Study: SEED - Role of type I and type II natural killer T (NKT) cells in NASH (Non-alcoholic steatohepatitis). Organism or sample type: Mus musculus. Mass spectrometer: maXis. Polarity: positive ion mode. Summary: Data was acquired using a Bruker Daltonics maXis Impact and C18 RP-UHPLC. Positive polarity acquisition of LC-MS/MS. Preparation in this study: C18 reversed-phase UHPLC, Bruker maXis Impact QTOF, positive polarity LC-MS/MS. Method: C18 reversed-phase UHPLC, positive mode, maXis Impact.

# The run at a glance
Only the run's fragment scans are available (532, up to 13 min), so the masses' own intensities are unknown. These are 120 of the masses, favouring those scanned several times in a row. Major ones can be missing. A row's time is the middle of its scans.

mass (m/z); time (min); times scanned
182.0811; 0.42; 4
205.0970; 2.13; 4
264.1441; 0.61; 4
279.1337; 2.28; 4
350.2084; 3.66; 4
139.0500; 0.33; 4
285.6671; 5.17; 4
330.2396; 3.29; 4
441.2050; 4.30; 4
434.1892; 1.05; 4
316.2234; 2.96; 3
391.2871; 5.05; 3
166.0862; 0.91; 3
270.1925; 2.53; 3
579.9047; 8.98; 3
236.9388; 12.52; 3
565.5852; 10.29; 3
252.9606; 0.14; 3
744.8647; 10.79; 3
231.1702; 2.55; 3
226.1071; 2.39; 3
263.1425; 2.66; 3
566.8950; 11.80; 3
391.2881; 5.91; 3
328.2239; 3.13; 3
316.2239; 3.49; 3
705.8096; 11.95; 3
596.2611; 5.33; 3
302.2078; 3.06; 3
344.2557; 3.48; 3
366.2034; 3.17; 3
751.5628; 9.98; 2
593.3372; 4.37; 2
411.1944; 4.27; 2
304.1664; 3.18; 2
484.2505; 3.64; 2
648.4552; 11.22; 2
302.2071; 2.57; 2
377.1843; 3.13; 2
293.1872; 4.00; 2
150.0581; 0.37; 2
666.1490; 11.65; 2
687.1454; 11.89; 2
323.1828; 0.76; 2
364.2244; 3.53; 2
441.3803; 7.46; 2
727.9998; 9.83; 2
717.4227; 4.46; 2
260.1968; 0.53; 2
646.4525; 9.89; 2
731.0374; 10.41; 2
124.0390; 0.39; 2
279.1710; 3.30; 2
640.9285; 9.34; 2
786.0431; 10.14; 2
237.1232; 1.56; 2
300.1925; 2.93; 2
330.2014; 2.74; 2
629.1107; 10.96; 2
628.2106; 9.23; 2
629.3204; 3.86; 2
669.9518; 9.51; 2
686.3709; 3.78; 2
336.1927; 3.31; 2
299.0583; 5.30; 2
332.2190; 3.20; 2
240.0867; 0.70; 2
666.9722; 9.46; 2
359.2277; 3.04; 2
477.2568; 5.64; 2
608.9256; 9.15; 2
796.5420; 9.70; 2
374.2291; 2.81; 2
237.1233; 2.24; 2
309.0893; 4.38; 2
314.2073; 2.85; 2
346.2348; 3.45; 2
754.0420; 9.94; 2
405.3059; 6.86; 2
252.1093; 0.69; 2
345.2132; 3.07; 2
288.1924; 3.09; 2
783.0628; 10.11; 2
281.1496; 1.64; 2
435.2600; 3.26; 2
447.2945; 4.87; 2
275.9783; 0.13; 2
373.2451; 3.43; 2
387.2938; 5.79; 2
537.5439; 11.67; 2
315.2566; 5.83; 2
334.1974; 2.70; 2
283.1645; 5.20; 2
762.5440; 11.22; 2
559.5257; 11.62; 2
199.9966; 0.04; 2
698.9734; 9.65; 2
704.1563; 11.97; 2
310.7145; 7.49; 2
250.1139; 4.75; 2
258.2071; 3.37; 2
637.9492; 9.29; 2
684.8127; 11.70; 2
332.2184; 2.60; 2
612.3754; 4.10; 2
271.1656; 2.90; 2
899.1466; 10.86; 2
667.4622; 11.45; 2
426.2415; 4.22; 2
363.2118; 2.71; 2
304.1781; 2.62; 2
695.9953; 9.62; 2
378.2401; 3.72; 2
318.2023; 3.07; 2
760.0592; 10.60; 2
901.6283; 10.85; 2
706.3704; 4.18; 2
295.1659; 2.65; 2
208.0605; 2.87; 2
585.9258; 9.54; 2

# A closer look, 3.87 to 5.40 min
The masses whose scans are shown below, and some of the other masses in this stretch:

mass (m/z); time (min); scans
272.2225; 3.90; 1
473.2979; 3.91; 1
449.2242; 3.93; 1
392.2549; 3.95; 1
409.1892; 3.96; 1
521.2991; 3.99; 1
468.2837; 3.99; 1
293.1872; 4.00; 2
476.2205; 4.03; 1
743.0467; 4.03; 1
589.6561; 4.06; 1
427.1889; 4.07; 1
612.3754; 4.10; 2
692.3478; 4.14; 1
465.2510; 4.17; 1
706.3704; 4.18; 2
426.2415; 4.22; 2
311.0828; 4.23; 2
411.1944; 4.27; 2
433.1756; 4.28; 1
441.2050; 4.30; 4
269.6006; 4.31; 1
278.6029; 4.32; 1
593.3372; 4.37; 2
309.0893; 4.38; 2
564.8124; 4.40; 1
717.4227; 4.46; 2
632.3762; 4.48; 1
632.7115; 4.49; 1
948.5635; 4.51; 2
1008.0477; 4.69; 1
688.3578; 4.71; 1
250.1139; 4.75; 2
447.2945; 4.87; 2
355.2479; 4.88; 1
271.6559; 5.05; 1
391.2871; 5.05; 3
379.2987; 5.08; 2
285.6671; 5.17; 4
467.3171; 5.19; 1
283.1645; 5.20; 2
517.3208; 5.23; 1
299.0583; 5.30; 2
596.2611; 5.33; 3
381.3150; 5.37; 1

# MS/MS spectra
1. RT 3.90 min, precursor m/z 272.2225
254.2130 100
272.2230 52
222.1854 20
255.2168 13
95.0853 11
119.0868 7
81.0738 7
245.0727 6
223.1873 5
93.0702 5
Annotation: Tentatively COC(=O)CCCCCCCC1CCC(O)C(C)N1 (C15H29NO3, [M+H]+). (p = 0.53).
Candidates for C15H29NO3 [M+H]+, with the chance of each:
  COC(=O)CCCCCCCC1CCC(O)C(C)N1 53%
  none of these 47%
Peak assignments:
  93.0702 C7H9+
  95.0853 C7H11+ loss of C8H19NO3
  119.0868 C9H11+
  222.1854 C14H24NO+
  254.2130 C15H28NO2+ loss of H2O
  272.2230 C15H30NO3+ (precursor)

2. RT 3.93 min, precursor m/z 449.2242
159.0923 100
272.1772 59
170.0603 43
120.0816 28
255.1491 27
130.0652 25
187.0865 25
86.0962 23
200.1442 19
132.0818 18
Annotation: Ion C22H33N4O4S+, likely [M+H]+ of C22H32N4O4S; structure open. (p = 0.98).
Candidates for C22H32N4O4S [M+H]+, with the chance of each:
  CSCCC(NC(=O)C(CC(C)C)NC(=O)C(N)Cc1c[nH]c2ccccc12)C(=O)O 15%
  CCC(C)C(NC(=O)C(N)Cc1c[nH]c2ccccc12)C(=O)NC(CCSC)C(=O)O 14%
  none of these 71%
Peak assignments:
  86.0962 C5H12N+
  130.0652 C9H8N+
  132.0818 C9H10N+
  159.0923 C10H11N2+
  187.0865 C11H11N2O+
  200.1442 C14H18N+

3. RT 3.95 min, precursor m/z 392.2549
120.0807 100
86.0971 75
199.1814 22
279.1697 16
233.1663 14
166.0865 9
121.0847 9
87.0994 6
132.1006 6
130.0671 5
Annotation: Ion C21H34N3O4+, likely [M+H]+ of C21H33N3O4; structure open. (p = 0.95).
Candidates for C21H33N3O4 [M+H]+, with the chance of each:
  Leu-Leu-Phe, CC(C)CC(N)C(=O)NC(CC(C)C)C(=O)NC(Cc1ccccc1)C(=O)O 14%
  Ile-Leu-Phe, CCC(C)C(N)C(=O)NC(CC(C)C)C(=O)NC(Cc1ccccc1)C(=O)O 5%
  Ile-Ile-Phe, CCC(C)C(N)C(=O)NC(C(=O)NC(Cc1ccccc1)C(=O)O)C(C)CC 4%
  Leu-Ile-Phe, CCC(C)C(NC(=O)C(N)CC(C)C)C(=O)NC(Cc1ccccc1)C(=O)O 3%
  none of these 74%
Peak assignments:
  86.0971 C5H12N+
  132.1006 C6H14NO2+
  166.0865 C9H12NO2+
  199.1814 C11H23N2O+ loss of C10H11NO3
  233.1663 C14H21N2O+ loss of C7H13NO3
  279.1697 C15H23N2O3+ loss of C6H11NO

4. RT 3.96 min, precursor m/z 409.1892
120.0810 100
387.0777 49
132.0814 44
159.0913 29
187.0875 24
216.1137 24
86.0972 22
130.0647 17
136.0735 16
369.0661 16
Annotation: By mass alone: 86.0972 C5H12N+. Often a marker: 86.0972 (leucine or isoleucine immonium); isomers are possible. Formula: undetermined. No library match.

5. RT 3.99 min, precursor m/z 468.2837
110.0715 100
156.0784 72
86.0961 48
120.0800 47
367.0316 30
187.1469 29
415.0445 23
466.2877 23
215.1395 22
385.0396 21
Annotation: By mass alone: 86.0961 C5H12N+. Often a marker: 86.0961 (leucine or isoleucine immonium); isomers are possible. Formula: undetermined. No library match.

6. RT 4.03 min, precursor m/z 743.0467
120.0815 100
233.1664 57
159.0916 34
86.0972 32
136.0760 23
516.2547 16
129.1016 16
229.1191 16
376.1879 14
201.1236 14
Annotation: By mass alone: 86.0972 C5H12N+. Often a marker: 86.0972 (leucine or isoleucine immonium); isomers are possible. Formula: undetermined. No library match.

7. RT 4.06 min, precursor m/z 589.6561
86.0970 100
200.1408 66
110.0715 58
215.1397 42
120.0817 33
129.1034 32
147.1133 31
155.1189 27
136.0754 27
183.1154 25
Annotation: By mass alone: 86.0970 C5H12N+. Often a marker: 86.0970 (leucine or isoleucine immonium); isomers are possible. Formula: undetermined. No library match.

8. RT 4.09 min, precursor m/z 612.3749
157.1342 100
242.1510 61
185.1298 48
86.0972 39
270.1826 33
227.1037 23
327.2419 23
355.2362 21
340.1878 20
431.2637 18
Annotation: By mass alone: 86.0972 C5H12N+. Often a marker: 86.0972 (leucine or isoleucine immonium); isomers are possible. Formula: undetermined. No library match.

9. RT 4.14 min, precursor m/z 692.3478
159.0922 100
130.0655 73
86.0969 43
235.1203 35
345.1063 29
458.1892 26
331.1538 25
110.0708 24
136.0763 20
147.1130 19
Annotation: By mass alone: 86.0969 C5H12N+. Often a marker: 86.0969 (leucine or isoleucine immonium); isomers are possible. Formula: undetermined. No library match.

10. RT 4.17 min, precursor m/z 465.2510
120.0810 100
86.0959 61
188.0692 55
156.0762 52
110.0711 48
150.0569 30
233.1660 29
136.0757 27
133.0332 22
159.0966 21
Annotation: Tentatively CC(C)CC(N)C(=O)NC(Cc1ccccc1)C(=O)NC(Cc1c[nH]c2ccccc12)C(=O)O or a related isomer (C26H32N4O4, [M+H]+). (p = 0.50).
Candidates for C26H32N4O4 [M+H]+, with the chance of each:
  CC(C)CC(N)C(=O)NC(Cc1ccccc1)C(=O)NC(Cc1c[nH]c2ccccc12)C(=O)O 23%
  CC(C)CC(NC(=O)C(N)Cc1ccccc1)C(=O)NC(Cc1c[nH]c2ccccc12)C(=O)O 21%
  CCC(C)C(N)C(=O)NC(Cc1ccccc1)C(=O)NC(Cc1c[nH]c2ccccc12)C(=O)O 15%
  CCC(C)C(NC(=O)C(N)Cc1ccccc1)C(=O)NC(Cc1c[nH]c2ccccc12)C(=O)O 8%
  none of these 33%
Peak assignments:
  86.0959 C5H12N+
  110.0711 C5H8N3+
  136.0757 C8H10NO+
  156.0762 C6H10N3O2+
  233.1660 C14H21N2O+

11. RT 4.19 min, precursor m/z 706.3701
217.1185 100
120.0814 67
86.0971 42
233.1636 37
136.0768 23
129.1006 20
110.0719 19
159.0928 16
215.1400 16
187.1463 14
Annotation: By mass alone: 86.0971 C5H12N+. Often a marker: 86.0971 (leucine or isoleucine immonium); isomers are possible. Formula: undetermined. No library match.

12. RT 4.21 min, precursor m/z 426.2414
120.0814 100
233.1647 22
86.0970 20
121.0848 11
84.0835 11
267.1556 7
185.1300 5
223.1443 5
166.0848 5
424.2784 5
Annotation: Ion C24H32N3O4+, likely [M+H]+ of C24H31N3O4; structure open. (p = 0.94).
Candidates for C24H31N3O4 [M+H]+, with the chance of each:
  Phe-Leu-Phe, CC(C)CC(NC(=O)C(N)Cc1ccccc1)C(=O)NC(Cc1ccccc1)C(=O)O 25%
  Leu-Phe-Phe, CC(C)CC(N)C(=O)NC(Cc1ccccc1)C(=O)NC(Cc1ccccc1)C(=O)O 14%
  Phe-Phe-Leu, CC(C)CC(NC(=O)C(Cc1ccccc1)NC(=O)C(N)Cc1ccccc1)C(=O)O 4%
  Phe-Ile-Phe, CCC(C)C(NC(=O)C(N)Cc1ccccc1)C(=O)NC(Cc1ccccc1)C(=O)O 3%
  none of these 54%
Peak assignments:
  86.0970 C5H12N+
  166.0848 C9H12NO2+
  185.1300 C9H17N2O2+
  223.1443 C12H19N2O2+
  233.1647 C14H21N2O+ loss of C10H11NO3

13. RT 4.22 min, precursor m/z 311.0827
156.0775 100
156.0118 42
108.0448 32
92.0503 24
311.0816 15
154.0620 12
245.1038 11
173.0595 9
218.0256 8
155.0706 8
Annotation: [M+H]+ of C12H14N4O4S, probably Sulfadimethoxine, COc1cc(NS(=O)(=O)c2ccc(N)cc2)nc(OC)n1. (p = 0.79). Likely class: Benzene and substituted derivatives.
Candidates for C12H14N4O4S [M+H]+, with the chance of each:
  Sulfadimethoxine, COc1cc(NS(=O)(=O)c2ccc(N)cc2)nc(OC)n1 79%
  sulphamoprine, COc1cc(OC)nc(NS(=O)(=O)c2ccc(N)cc2)n1 9%
  Sulfadoxine, COc1ncnc(NS(=O)(=O)c2ccc(N)cc2)c1OC 5%
  none of these 7%
Peak assignments:
  92.0503 C6H6N+ from *c1ccc(N)cc1
  108.0448 C6H6NO+
  154.0620 C6H8N3O2+ from *Nc1cc(OC)nc(OC)n1
  155.0706 C8H11O3+ loss of C4H4N4OS
  156.0118 C6H6NO2S+ from *S(=O)(=O)c1ccc(N)cc1
  156.0775 C6H10N3O2+ from *Nc1cc(OC)nc(OC)n1
  245.1038 C12H13N4O2+ loss of H2O2S
  311.0816 C12H15N4O4S+ (precursor)

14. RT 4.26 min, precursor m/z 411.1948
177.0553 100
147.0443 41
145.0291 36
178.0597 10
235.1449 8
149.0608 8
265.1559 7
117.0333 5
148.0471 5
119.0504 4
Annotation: [M+H]+ of C23H26N2O5, probably COc1cc(C=CC(=O)NCCCCNC(=O)C=Cc2ccc(O)cc2)ccc1O. A better scan would help confirm this. (p = 0.73).
Candidates for C23H26N2O5 [M+H]+, with the chance of each:
  COc1cc(C=CC(=O)NCCCCNC(=O)C=Cc2ccc(O)cc2)ccc1O 73%
  none of these 27%
Peak assignments:
  117.0333 C8H5O+
  119.0504 C8H7O+ from *C=Cc1ccc(O)cc1
  145.0291 C9H5O2+
  147.0443 C9H7O2+ coumaroyl acylium
  149.0608 C9H9O2+
  177.0553 C10H9O3+ feruloyl acylium
  235.1449 C13H19N2O2+ from *NCCCCNC(=O)C=Cc1ccc(O)cc1

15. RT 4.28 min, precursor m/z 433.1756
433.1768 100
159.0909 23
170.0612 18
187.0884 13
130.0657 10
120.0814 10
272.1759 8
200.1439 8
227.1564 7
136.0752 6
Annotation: Appears at about the same time as scan 14, and together they fit one molecule, C23H26N2O5, as [M+H]+ there and [M+Na]+ here. Tentatively COc1cc(C=CC(=O)NCCCCNC(=O)C=Cc2ccc(O)cc2)ccc1O (C23H26N2O5, [M+Na]+). Another ion of the same compound would help confirm this. (p = 0.59).
Peak assignments:
  130.0657 C9H8N+
  136.0752 C8H10NO+
  170.0612 C11H8NO+
  187.0884 C11H11N2O+
  200.1439 C14H18N+
  227.1564 C15H19N2+
  433.1768 C23H26N2NaO5+ (precursor)

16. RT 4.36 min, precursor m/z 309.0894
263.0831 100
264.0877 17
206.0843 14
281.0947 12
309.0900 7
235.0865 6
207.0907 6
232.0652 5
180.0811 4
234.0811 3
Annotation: [M+H]+ of C17H12N2O4, probably Flazin, O=C(O)c1cc2c([nH]c3ccccc32)c(-c2ccc(CO)o2)n1. (p = 0.81).
Candidates for C17H12N2O4 [M+H]+, with the chance of each:
  Flazin, O=C(O)c1cc2c([nH]c3ccccc32)c(-c2ccc(CO)o2)n1 81%
  none of these 19%
Peak assignments:
  180.0811 C13H10N+ loss of C4H3NO4
  207.0907 C14H11N2+ loss of C3H2O4
  235.0865 C15H11N2O+ loss of C2H2O3
  263.0831 C16H11N2O2+ loss of CH2O2
  281.0947 C16H13N2O3+ loss of CO
  309.0900 C17H13N2O4+ (precursor)

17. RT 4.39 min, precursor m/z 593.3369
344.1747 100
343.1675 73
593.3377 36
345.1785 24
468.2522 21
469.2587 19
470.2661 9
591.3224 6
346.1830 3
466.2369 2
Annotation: Ion C33H45N4O6+, likely [M+H]+ of C33H44N4O6; structure open. (p = 0.88).
Candidates for C33H44N4O6 [M+H]+, with the chance of each:
  CCC1=C(C)C(=O)NC1CC1=NC(=Cc2[nH]c(CC3NC(=O)C(CC)C3C)c(C)c2CCC(=O)O)C(CCC(=O)O)=C1C (in silico) 12%
  CCC=C(C)C(Cc1[nH]c(C=C2N=C(CC3NC(=O)C(C)=C3CC)C(C)=C2CCC(=O)O)c(CCC(=O)O)c1C)NC=O 4%
  none of these 84%
Peak assignments:
  344.1747 C22H22N3O+
  469.2587 C28H37O6+ loss of C5H8N4
  593.3377 C33H45N4O6+ (precursor)

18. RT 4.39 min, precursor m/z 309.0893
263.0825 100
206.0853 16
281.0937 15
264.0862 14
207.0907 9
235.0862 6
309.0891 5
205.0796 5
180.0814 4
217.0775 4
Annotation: [M+H]+ of C17H12N2O4, probably Flazin, O=C(O)c1cc2c([nH]c3ccccc32)c(-c2ccc(CO)o2)n1. (p = 0.81). Likely class: Harmala alkaloids.
Candidates for C17H12N2O4 [M+H]+, with the chance of each:
  Flazin, O=C(O)c1cc2c([nH]c3ccccc32)c(-c2ccc(CO)o2)n1 81%
  none of these 19%
Peak assignments:
  207.0907 C14H11N2+ loss of C3H2O4
  235.0862 C15H11N2O+ loss of C2H2O3
  263.0825 C16H11N2O2+ loss of CH2O2
  281.0937 C16H13N2O3+ loss of CO
  309.0891 C17H13N2O4+ (precursor)

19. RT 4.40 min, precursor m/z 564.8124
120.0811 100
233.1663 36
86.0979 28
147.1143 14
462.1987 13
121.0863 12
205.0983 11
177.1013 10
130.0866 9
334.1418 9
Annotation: By mass alone: 86.0979 C5H12N+. Formula: undetermined. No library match.

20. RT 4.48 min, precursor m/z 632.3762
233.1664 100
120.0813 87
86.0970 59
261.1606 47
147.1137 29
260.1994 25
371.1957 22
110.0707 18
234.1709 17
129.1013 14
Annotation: By mass alone: 86.0970 C5H12N+. Often a marker: 86.0970 (leucine or isoleucine immonium); isomers are possible. Formula: undetermined. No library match.

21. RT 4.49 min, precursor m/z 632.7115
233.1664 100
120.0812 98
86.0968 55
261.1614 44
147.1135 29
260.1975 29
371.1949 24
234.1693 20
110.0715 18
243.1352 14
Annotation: By mass alone: 86.0968 C5H12N+. Often a marker: 86.0968 (leucine or isoleucine immonium); isomers are possible. Formula: undetermined. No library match.

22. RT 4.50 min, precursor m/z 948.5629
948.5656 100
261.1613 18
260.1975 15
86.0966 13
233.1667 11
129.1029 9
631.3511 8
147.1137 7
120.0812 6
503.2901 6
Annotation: Ion formula probably C49H74N9O10+. (p = 0.66).
Peak assignments:
  86.0966 C5H12N+
  129.1029 C6H13N2O+
  147.1137 C6H15N2O2+
  233.1667 C14H21N2O+
  260.1975 C12H26N3O3+
  948.5656 C49H74N9O10+ (precursor)

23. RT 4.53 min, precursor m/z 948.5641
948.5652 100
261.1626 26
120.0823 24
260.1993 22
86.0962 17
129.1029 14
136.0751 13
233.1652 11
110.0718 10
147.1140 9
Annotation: By mass alone: 86.0962 C5H12N+. Often a marker: 86.0962 (leucine or isoleucine immonium); isomers are possible. Formula: undetermined. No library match.

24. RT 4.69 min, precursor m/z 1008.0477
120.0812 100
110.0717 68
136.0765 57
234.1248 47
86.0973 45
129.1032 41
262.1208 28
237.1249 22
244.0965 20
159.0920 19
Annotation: By mass alone: 86.0973 C5H12N+. Often a marker: 86.0973 (leucine or isoleucine immonium); isomers are possible. Formula: undetermined. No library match.

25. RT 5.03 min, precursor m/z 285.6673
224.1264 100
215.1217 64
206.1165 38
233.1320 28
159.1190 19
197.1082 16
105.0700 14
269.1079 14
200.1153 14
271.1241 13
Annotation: Formula: undetermined. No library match.

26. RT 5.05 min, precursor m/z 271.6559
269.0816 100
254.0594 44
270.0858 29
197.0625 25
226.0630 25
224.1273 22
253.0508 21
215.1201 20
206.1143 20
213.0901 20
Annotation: Formula: undetermined. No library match.

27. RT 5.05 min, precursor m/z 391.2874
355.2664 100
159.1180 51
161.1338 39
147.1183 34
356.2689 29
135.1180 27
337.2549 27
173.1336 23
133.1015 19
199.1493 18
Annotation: Ion C24H39O4+, likely [M+H]+ of C24H38O4; structure open. A better scan would help confirm this. (p = 0.76).
Candidates, with the chance of each:
  CC(CCC(=O)O)C1CCC2C3CC(=O)C4CC(O)CCC4(C)C3CCC12C as [M+H]+ 14%
  3beta,7beta-Dihydroxychol-5-en-24-oic Acid, CC(CCC(=O)O)C1CCC2C3C(O)C=C4CC(O)CCC4(C)C3CCC12C as [M+H]+ 6%
  Muricholic acid, CC(CCC(=O)O)C1CCC2C3C(O)C(O)C4CC(O)CCC4(C)C3CCC12C as [M+H-H2O]+ 4%
  12alpha-hydroxy-3-oxo-5beta-cholan-24-oate, CC(CCC(=O)O)C1CCC2C3CCC4CC(=O)CCC4(C)C3CC(O)C12C as [M+H]+ 3%
  none of these 73%
Peak assignments:
  133.1015 C10H13+
  135.1180 C10H15+
  147.1183 C11H15+
  159.1180 C12H15+
  161.1338 C12H17+
  173.1336 C13H17+
  199.1493 C15H19+ loss of C9H20O4
  337.2549 C24H33O+ loss of 3 H2O
  355.2664 C24H35O2+ loss of 2 H2O

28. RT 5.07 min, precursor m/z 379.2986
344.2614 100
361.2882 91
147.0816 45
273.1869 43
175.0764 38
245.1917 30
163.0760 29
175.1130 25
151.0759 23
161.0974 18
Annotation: Ion C22H39N2O3+, likely [M+H]+ of C22H38N2O3; structure open. (p = 0.77).
Peak assignments:
  147.0816 C10H11O+
  151.0759 C9H11O2+
  161.0974 C11H13O+
  163.0760 C10H11O2+
  175.0764 C11H11O2+
  175.1130 C12H15O+
  245.1917 C17H25O+ loss of C5H14N2O2
  344.2614 C22H34NO2+ loss of H2O + NH3
  361.2882 C22H37N2O2+ loss of H2O

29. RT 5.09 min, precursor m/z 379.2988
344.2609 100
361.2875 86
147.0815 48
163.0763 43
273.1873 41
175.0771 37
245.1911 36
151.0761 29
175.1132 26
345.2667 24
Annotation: Ion formula probably C22H39N2O3+. A better scan would help confirm this. (p = 0.79).
Peak assignments:
  147.0815 C10H11O+
  151.0761 C9H11O2+
  163.0763 C10H11O2+
  175.0771 C11H11O2+
  175.1132 C12H15O+
  245.1911 C17H25O+ loss of C5H14N2O2
  344.2609 C22H34NO2+ loss of H2O + NH3
  361.2875 C22H37N2O2+ loss of H2O

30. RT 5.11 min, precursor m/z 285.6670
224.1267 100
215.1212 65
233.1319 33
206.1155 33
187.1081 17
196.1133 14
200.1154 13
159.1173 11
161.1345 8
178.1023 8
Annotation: Formula: undetermined. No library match.

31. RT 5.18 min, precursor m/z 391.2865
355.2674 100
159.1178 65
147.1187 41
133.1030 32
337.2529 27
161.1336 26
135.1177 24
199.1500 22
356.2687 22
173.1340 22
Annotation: Ion C24H39O4+, likely [M+H]+ of C24H38O4; structure open. (p = 0.80). Likely class: Steroids and steroid derivatives.
Candidates, with the chance of each:
  CC(CCC(=O)O)C1CCC2C3CC(=O)C4CC(O)CCC4(C)C3CCC12C as [M+H]+ 16%
  3beta,7beta-Dihydroxychol-5-en-24-oic Acid, CC(CCC(=O)O)C1CCC2C3C(O)C=C4CC(O)CCC4(C)C3CCC12C as [M+H]+ 6%
  Muricholic acid, CC(CCC(=O)O)C1CCC2C3C(O)C(O)C4CC(O)CCC4(C)C3CCC12C as [M+H-H2O]+ 4%
  12alpha-hydroxy-3-oxo-5beta-cholan-24-oate, CC(CCC(=O)O)C1CCC2C3CCC4CC(=O)CCC4(C)C3CC(O)C12C as [M+H]+ 4%
  none of these 70%
Peak assignments:
  133.1030 C10H13+
  135.1177 C10H15+
  147.1187 C11H15+
  159.1178 C12H15+
  161.1336 C12H17+
  173.1340 C13H17+
  199.1500 C15H19+ loss of C9H20O4
  337.2529 C24H33O+ loss of 3 H2O

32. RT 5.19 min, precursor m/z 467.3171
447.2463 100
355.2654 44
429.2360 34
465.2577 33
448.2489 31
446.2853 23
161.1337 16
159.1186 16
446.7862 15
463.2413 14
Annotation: Ion formula probably C30H43O4+. Another ion of the same compound would help confirm this. Much of the strong signal is not assigned to this ion.

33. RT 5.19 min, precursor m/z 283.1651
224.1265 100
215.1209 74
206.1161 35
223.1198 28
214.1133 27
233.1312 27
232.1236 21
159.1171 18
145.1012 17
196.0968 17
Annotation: Formula: undetermined. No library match.

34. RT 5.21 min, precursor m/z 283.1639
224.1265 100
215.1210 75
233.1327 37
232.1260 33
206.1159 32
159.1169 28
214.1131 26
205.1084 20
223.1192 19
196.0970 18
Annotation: Formula: undetermined. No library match.

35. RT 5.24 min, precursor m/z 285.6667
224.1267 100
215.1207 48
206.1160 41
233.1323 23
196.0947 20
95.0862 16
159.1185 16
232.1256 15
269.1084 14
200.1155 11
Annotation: Formula: undetermined. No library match.

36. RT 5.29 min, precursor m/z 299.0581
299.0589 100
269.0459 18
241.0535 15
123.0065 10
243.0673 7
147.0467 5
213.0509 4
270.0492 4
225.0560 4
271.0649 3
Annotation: Tentatively Irilone, O=c1c(-c2ccc(O)cc2)coc2cc3c(c(O)c12)OCO3 (C16H10O6, [M+H]+). (p = 0.67).
Candidates for C16H10O6 [M+H]+, with the chance of each:
  Irilone, O=c1c(-c2ccc(O)cc2)coc2cc3c(c(O)c12)OCO3 67%
  8,9-dihydroxy-7-phenyl-[1,3]dioxolo[4,5-g]chromen-6-one, O=c1oc2cc3c(c(O)c2c(O)c1-c1ccccc1)OCO3 3%
  none of these 30%
Peak assignments:
  225.0560 C14H9O3+ loss of C2H2O3
  243.0673 C14H11O4+ loss of C2O2
  269.0459 C15H9O5+ loss of CH2O

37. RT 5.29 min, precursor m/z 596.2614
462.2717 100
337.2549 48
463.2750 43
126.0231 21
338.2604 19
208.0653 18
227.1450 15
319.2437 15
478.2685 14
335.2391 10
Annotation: Tentatively 3-Sulfocholyltaurine, CC(CCC(=O)NCCS(=O)(=O)O)C1CCC2C3C(O)CC4CC(OS(=O)(=O)O)CCC4(C)C3CC(O)C12C or a related isomer (C26H45NO10S2, [M+H]+). (p = 0.52).
Candidates for C26H45NO10S2 [M+H]+, with the chance of each:
  3-Sulfocholyltaurine, CC(CCC(=O)NCCS(=O)(=O)O)C1CCC2C3C(O)CC4CC(OS(=O)(=O)O)CCC4(C)C3CC(O)C12C 40%
  CC(CCC(=O)NCCS(=O)(=O)O)C1CCC2C3C(OS(=O)(=O)O)CC4CC(O)CCC4(C)C3CC(O)C12C 13%
  CC(CCC(=O)NCCS(=O)(=O)O)C1CCC2C3C(OS(=O)(=O)O)C(O)C4CC(O)CCC4(C)C3CCC12C 6%
  none of these 41%
Peak assignments:
  126.0231 C2H8NO3S+
  208.0653 C7H14NO4S+

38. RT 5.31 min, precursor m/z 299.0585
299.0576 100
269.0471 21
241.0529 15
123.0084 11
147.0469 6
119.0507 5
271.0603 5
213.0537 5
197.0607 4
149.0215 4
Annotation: Tentatively Irilone, O=c1c(-c2ccc(O)cc2)coc2cc3c(c(O)c12)OCO3 (C16H10O6, [M+H]+). (p = 0.64).
Candidates for C16H10O6 [M+H]+, with the chance of each:
  Irilone, O=c1c(-c2ccc(O)cc2)coc2cc3c(c(O)c12)OCO3 64%
  8,9-dihydroxy-7-phenyl-[1,3]dioxolo[4,5-g]chromen-6-one, O=c1oc2cc3c(c(O)c2c(O)c1-c1ccccc1)OCO3 3%
  none of these 33%
Peak assignments:
  119.0507 C8H7O+ loss of C8H4O5
  149.0215 C8H5O3+ loss of C8H6O3
  197.0607 C13H9O2+ loss of C3H2O4
  213.0537 C13H9O3+ loss of C3H2O3
  269.0471 C15H9O5+ loss of CH2O
  271.0603 C15H11O5+ loss of CO
  299.0576 C16H11O6+ (precursor)

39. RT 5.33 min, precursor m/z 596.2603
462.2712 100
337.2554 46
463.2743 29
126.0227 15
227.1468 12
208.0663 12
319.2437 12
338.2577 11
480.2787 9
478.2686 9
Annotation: Tentatively 3-Sulfocholyltaurine, CC(CCC(=O)NCCS(=O)(=O)O)C1CCC2C3C(O)CC4CC(OS(=O)(=O)O)CCC4(C)C3CC(O)C12C or a related isomer (C26H45NO10S2, [M+H]+). (p = 0.52).
Candidates for C26H45NO10S2 [M+H]+, with the chance of each:
  3-Sulfocholyltaurine, CC(CCC(=O)NCCS(=O)(=O)O)C1CCC2C3C(O)CC4CC(OS(=O)(=O)O)CCC4(C)C3CC(O)C12C 40%
  CC(CCC(=O)NCCS(=O)(=O)O)C1CCC2C3C(OS(=O)(=O)O)CC4CC(O)CCC4(C)C3CC(O)C12C 13%
  CC(CCC(=O)NCCS(=O)(=O)O)C1CCC2C3C(OS(=O)(=O)O)C(O)C4CC(O)CCC4(C)C3CCC12C 6%
  none of these 41%
Peak assignments:
  126.0227 C2H8NO3S+
  208.0663 C7H14NO4S+
  227.1468 C13H23OS+

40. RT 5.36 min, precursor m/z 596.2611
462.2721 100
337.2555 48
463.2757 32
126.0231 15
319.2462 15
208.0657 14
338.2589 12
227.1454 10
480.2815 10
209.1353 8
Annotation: Tentatively 3-Sulfocholyltaurine, CC(CCC(=O)NCCS(=O)(=O)O)C1CCC2C3C(O)CC4CC(OS(=O)(=O)O)CCC4(C)C3CC(O)C12C or a related isomer (C26H45NO10S2, [M+H]+). (p = 0.52).
Candidates for C26H45NO10S2 [M+H]+, with the chance of each:
  3-Sulfocholyltaurine, CC(CCC(=O)NCCS(=O)(=O)O)C1CCC2C3C(O)CC4CC(OS(=O)(=O)O)CCC4(C)C3CC(O)C12C 40%
  CC(CCC(=O)NCCS(=O)(=O)O)C1CCC2C3C(OS(=O)(=O)O)CC4CC(O)CCC4(C)C3CC(O)C12C 13%
  CC(CCC(=O)NCCS(=O)(=O)O)C1CCC2C3C(OS(=O)(=O)O)C(O)C4CC(O)CCC4(C)C3CCC12C 6%
  none of these 41%
Peak assignments:
  126.0231 C2H8NO3S+
  208.0657 C7H14NO4S+
  209.1353 C13H21S+

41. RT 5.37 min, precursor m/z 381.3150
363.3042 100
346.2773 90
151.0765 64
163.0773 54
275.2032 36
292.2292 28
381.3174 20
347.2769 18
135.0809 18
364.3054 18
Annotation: Ion formula probably C22H41N2O3+. (p = 0.55).
Peak assignments:
  135.0809 C9H11O+
  151.0765 C9H11O2+
  163.0773 C10H11O2+
  292.2292 C18H30NO2+ loss of C4H11NO
  346.2773 C22H36NO2+ loss of H2O + NH3
  363.3042 C22H39N2O2+ loss of H2O

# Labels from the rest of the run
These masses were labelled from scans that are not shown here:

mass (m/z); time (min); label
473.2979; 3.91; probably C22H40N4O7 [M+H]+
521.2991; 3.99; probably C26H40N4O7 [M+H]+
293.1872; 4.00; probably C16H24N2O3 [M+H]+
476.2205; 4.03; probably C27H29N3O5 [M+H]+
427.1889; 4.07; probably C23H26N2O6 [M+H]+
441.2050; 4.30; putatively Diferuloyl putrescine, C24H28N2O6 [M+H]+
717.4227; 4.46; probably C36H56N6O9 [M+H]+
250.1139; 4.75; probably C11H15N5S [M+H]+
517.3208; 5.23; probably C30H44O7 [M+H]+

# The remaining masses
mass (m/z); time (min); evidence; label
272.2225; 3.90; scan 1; tentatively COC(=O)CCCCCCCC1CCC(O)C(C)N1, C15H29NO3 [M+H]+
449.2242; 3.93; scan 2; probably C22H32N4O4S [M+H]+
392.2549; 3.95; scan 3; probably C21H33N3O4 [M+H]+
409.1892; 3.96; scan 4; unlabelled
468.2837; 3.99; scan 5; unlabelled
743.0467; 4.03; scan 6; unlabelled
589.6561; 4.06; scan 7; unlabelled
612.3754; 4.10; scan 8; unlabelled
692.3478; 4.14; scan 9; unlabelled
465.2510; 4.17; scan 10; tentatively CC(C)CC(N)C(=O)NC(Cc1ccccc1)C(=O)NC(Cc1c[nH]c2ccccc12)C(=O)O or an isomer, C26H32N4O4 [M+H]+
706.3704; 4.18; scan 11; unlabelled
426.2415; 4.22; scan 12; probably C24H31N3O4 [M+H]+
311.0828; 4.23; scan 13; likely Sulfadimethoxine, C12H14N4O4S [M+H]+, often an added standard
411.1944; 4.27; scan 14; likely COc1cc(C=CC(=O)NCCCCNC(=O)C=Cc2ccc(O)cc2)ccc1O, C23H26N2O5 [M+H]+
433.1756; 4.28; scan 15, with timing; probably [M+Na]+ of the molecule that gives 411.1944 (C23H26N2O5)
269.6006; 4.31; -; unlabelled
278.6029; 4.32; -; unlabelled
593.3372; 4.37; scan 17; probably C33H44N4O6 [M+H]+
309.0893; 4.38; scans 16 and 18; likely Flazin, C17H12N2O4 [M+H]+
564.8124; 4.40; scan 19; unlabelled
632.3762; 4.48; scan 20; unlabelled
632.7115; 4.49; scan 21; unlabelled
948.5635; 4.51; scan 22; tentatively C49H74N9O10+
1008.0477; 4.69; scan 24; unlabelled
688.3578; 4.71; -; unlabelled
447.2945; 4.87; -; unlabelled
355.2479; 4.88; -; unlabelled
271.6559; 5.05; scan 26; unlabelled
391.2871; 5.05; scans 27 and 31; probably C24H38O4 [M+H]+
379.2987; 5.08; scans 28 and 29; probably C22H38N2O3 [M+H]+
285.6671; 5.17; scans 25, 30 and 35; unlabelled
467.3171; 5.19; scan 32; tentatively C30H43O4+ (the spectrum may be mixed)
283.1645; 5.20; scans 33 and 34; unlabelled
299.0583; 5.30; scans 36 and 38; tentatively Irilone, C16H10O6 [M+H]+
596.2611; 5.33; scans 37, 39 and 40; tentatively 3-Sulfocholyltaurine or an isomer, C26H45NO10S2 [M+H]+
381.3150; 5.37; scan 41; tentatively C22H41N2O3+

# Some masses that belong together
- At 4.27 min, 2 masses probably come from one molecule, likely COc1cc(C=CC(=O)NCCCCNC(=O)C=Cc2ccc(O)cc2)ccc1O (C23H26N2O5): 411.1944 [M+H]+ and 433.1756 [M+Na]+.